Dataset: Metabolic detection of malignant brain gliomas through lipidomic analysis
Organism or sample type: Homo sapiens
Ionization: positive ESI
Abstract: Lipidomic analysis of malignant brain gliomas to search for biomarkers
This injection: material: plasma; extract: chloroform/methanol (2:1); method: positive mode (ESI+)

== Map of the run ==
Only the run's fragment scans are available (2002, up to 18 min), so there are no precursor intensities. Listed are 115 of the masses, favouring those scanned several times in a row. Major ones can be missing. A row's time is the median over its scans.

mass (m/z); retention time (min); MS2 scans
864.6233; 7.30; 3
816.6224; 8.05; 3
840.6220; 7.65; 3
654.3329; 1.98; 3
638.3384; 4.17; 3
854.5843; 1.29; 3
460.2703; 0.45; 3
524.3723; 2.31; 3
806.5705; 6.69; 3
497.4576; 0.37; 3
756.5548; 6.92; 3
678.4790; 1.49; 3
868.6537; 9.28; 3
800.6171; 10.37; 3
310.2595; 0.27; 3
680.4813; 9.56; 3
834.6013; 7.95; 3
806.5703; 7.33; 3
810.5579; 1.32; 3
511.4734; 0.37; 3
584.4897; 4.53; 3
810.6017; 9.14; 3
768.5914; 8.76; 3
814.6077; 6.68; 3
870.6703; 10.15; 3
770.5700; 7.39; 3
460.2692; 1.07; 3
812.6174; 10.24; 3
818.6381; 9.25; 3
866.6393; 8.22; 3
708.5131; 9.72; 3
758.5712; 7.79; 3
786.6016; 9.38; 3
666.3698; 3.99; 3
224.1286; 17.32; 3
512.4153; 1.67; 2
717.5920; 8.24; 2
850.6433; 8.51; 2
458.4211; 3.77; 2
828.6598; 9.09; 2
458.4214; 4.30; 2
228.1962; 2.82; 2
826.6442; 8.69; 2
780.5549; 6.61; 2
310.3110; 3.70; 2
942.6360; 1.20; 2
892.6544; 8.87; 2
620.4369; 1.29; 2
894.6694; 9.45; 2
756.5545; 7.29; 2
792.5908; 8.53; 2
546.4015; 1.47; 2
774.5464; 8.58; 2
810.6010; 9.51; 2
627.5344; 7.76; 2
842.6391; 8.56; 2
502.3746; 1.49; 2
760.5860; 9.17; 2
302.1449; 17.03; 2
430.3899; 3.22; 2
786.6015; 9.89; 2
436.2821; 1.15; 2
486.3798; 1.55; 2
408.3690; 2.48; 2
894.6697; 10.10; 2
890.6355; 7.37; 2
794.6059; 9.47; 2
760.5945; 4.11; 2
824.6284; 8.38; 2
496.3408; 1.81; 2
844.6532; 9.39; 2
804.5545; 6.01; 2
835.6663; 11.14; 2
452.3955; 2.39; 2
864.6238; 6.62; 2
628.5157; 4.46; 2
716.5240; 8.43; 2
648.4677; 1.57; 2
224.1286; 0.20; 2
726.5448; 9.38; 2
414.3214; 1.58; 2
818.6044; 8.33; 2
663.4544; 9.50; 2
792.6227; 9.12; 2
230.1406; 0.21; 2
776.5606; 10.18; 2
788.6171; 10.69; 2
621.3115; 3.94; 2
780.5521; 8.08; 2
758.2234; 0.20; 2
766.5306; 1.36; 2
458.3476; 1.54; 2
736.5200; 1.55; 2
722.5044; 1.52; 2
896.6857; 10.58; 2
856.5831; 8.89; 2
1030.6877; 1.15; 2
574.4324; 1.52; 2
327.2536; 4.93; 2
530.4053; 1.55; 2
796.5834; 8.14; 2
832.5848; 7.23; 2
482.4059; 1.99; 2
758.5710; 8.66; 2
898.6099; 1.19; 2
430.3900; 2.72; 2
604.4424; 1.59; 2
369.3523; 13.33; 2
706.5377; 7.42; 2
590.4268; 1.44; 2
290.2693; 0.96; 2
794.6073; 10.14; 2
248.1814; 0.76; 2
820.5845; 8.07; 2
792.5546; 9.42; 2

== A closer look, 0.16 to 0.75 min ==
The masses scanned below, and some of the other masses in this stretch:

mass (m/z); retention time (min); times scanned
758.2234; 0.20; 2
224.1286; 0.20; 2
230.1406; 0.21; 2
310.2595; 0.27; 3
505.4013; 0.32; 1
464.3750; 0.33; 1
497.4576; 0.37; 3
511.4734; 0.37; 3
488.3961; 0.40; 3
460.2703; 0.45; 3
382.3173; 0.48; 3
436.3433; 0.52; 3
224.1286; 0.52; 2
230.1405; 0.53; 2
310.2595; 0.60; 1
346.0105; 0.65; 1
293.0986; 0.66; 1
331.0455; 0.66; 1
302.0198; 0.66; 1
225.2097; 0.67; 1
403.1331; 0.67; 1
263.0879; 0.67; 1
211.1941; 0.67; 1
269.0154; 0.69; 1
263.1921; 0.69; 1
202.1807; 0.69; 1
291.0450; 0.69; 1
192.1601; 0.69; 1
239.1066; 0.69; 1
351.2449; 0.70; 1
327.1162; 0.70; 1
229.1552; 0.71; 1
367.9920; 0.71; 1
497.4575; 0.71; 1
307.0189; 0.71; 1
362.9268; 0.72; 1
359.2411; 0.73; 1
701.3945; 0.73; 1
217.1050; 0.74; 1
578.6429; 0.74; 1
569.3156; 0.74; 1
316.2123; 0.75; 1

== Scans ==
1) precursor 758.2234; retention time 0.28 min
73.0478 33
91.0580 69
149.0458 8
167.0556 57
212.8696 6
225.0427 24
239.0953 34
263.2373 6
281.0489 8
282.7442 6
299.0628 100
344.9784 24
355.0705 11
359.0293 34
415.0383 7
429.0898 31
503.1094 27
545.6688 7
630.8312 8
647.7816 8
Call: Likely siloxane background ion. Estimated probability 0.95.

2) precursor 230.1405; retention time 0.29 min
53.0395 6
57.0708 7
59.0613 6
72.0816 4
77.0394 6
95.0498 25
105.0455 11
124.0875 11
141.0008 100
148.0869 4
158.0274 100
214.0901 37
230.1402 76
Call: Tentative composition C12H16N5+. This spectrum alone may not be enough to confirm it. Much of the strong signal is not assigned to this ion.

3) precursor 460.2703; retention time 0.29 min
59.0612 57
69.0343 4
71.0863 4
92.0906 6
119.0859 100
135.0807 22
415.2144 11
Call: Losses from the precursor: C2H7N to 415.2144. Fragments with one fitting formula: 119.0859 C9H11+, 59.0612 C2H7N2+.

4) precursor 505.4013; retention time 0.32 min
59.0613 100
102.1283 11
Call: Tentative composition C30H53N2O4+. Another ion of the same compound would help confirm this. Estimated probability 0.64.
Assigned peaks:
59.0613: C2H7N2+
102.1283: C6H16N+

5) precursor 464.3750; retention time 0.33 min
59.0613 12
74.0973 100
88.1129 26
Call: Tentative composition C28H50NO4+. This scan alone may not settle the call. Estimated probability 0.82.
Assigned peaks:
74.0973: C4H12N+
88.1129: C5H14N+

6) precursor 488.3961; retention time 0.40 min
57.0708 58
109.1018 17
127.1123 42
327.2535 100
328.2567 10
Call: Tentative composition C27H54NO6+.
Assigned peaks:
57.0708: C4H9+
109.1018: C8H13+
127.1123: C8H15O+

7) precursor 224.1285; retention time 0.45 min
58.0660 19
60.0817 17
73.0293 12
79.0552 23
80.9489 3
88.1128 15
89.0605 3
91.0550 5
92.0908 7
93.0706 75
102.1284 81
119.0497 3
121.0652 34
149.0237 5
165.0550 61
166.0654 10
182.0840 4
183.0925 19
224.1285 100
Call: Ion formula C12H18NO3+; adduct and structure open. Estimated probability 1.00.
Assigned peaks:
58.0660: C3H8N+
60.0817: C3H10N+
73.0293: C3H5O2+
79.0552: C6H7+
88.1128: C5H14N+
91.0550: C7H7+
93.0706: C7H9+
119.0497: C8H7O+
121.0652: C8H9O+
165.0550: C9H9O3+ (C3H9N lost)
224.1285: C12H18NO3+ precursor

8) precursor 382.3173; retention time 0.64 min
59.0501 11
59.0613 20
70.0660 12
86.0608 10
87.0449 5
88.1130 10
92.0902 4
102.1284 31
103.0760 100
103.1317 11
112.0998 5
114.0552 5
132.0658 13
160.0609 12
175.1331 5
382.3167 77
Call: Fragments with one fitting formula: 132.0658 C5H10NO3+, 103.0760 C5H11O2+, 102.1284 C6H16N+, 88.1130 C5H14N+, 87.0449 C4H7O2+, 86.0608 C4H8NO+, 70.0660 C4H8N+, 59.0613 C2H7N2+, 59.0501 C3H7O+.

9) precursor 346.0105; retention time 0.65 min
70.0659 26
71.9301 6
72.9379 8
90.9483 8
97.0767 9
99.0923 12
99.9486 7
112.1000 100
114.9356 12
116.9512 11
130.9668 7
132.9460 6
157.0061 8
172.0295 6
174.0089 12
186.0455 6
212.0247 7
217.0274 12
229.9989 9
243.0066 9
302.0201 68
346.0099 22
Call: Fragments with one fitting formula: 99.0923 C5H11N2+, 97.0767 C5H9N2+, 70.0659 C4H8N+. Commonly read as 70.0659 (proline immonium), though other structures fit.

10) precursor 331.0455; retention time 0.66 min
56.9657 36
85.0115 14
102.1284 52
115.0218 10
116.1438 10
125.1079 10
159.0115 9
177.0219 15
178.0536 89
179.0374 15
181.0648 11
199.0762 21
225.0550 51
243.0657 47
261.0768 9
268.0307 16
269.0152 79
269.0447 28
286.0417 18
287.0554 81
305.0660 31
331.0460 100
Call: Fragments with one fitting formula: 125.1079 C7H13N2+, 116.1438 C7H18N+, 102.1284 C6H16N+.

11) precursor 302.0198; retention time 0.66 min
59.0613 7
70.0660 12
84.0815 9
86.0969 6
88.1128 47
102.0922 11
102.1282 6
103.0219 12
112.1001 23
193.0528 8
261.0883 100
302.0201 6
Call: Fragments with one fitting formula: 88.1128 C5H14N+, 86.0969 C5H12N+, 84.0815 C5H10N+, 70.0660 C4H8N+, 59.0613 C2H7N2+.

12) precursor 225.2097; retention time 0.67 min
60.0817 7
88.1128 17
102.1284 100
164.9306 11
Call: Fragments with one fitting formula: 102.1284 C6H16N+, 88.1128 C5H14N+, 60.0817 C3H10N+.

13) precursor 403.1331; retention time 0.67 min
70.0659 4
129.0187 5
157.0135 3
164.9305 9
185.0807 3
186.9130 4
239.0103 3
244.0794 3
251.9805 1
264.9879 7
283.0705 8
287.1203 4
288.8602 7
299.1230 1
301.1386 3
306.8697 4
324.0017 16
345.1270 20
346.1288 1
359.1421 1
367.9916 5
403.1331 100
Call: Ion formula C14H24N2NaO10+; adduct and structure open.

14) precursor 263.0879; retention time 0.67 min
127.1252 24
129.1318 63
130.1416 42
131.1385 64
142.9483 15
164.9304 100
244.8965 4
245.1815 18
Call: Ion formula C9H15N2O7+; adduct and structure open. This scan alone may not settle the call. Much of the strong signal is not assigned to this ion.

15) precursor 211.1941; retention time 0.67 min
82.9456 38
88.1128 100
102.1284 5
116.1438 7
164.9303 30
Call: Fragments with one fitting formula: 116.1438 C7H18N+, 88.1128 C5H14N+.

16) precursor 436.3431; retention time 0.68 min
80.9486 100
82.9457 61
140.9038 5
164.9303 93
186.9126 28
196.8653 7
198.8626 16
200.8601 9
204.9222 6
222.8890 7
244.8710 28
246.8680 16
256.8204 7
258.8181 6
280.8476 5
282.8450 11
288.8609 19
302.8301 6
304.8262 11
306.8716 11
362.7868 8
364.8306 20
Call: Ion formula C26H46NO4+; adduct and structure open. This scan alone may not settle the call. Much of the strong signal is not assigned to this ion.

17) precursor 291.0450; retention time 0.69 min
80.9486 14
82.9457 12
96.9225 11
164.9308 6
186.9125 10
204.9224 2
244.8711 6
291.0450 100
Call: Likely inorganic or metal-containing ion. Estimated probability 0.80.

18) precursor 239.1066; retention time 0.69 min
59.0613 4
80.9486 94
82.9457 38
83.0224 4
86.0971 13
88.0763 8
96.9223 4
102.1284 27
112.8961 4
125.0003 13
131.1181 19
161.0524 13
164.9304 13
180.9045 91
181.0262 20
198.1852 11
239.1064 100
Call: Tentative composition C8H19N2O4S+. This spectrum alone may not be enough to confirm it. Much of the strong signal is not assigned to this ion.

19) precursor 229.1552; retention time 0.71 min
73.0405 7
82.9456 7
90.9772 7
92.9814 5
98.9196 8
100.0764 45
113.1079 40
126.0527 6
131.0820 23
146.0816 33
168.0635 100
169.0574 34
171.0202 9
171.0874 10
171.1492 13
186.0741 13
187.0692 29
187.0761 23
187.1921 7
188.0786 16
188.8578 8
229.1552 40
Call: Tentative composition C11H21N2O3+. This scan alone may not settle the call.

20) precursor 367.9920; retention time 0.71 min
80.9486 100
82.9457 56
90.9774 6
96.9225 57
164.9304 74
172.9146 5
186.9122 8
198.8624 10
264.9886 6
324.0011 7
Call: Likely inorganic or metal-containing ion. Estimated probability 0.80.

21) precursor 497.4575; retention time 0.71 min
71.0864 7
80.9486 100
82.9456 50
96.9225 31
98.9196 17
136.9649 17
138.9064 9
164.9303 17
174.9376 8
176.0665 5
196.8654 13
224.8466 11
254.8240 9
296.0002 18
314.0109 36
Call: Ion formula C31H61O4+; adduct and structure open. This scan alone may not settle the call. Much of the strong signal is not assigned to this ion.

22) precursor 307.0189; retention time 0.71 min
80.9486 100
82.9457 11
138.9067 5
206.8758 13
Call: Likely inorganic or metal-containing ion. Estimated probability 0.80.

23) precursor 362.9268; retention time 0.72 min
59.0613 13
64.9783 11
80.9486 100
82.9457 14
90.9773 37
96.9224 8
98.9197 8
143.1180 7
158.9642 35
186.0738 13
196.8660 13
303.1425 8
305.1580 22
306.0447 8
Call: Likely salt cluster ion. This scan alone may not settle the call. Estimated probability 0.78.

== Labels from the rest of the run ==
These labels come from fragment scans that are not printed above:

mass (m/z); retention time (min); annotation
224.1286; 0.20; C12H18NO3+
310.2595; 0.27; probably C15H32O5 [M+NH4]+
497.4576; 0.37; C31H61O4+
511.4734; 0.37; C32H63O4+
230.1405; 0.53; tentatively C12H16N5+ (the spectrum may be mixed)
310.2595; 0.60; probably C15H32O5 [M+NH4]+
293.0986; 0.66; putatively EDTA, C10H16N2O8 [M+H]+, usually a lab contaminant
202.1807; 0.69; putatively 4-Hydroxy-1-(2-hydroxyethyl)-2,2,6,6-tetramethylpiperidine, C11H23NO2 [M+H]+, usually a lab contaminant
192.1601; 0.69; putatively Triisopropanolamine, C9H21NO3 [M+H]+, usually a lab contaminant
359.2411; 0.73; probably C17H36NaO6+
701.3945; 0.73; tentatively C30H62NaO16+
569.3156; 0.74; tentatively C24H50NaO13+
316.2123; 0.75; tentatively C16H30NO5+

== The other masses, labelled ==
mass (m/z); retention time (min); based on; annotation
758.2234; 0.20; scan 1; probably a siloxane background ion
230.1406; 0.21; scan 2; tentatively C12H16N5+ (the spectrum may be mixed)
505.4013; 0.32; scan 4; tentatively C30H53N2O4+
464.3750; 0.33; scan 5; tentatively C28H50NO4+
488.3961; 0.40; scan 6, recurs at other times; tentatively C27H54NO6+ (perhaps background, or a peak's tail)
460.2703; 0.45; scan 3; unknown
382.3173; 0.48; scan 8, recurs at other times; unknown (perhaps background, or a peak's tail)
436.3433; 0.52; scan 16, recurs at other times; probably C26H46NO4+ (the spectrum may be mixed) (perhaps background, or a peak's tail)
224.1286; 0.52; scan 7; C12H18NO3+
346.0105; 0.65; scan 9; unknown
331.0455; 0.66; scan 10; unknown
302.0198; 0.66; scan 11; unknown
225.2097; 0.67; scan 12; unknown
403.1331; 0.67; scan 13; probably C14H24N2NaO10+
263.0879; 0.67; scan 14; probably C9H15N2O7+ (the spectrum may be mixed)
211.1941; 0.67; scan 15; unknown
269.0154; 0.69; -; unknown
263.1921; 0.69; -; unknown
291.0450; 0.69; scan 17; probably an inorganic or metal-containing ion
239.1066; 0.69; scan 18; tentatively C8H19N2O4S+ (the spectrum may be mixed)
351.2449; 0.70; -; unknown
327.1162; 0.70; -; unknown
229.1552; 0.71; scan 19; tentatively C11H21N2O3+
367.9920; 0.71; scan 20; probably an inorganic or metal-containing ion
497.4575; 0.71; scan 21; probably C31H61O4+ (the spectrum may be mixed)
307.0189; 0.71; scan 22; probably an inorganic or metal-containing ion
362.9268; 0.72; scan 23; probably a salt cluster ion
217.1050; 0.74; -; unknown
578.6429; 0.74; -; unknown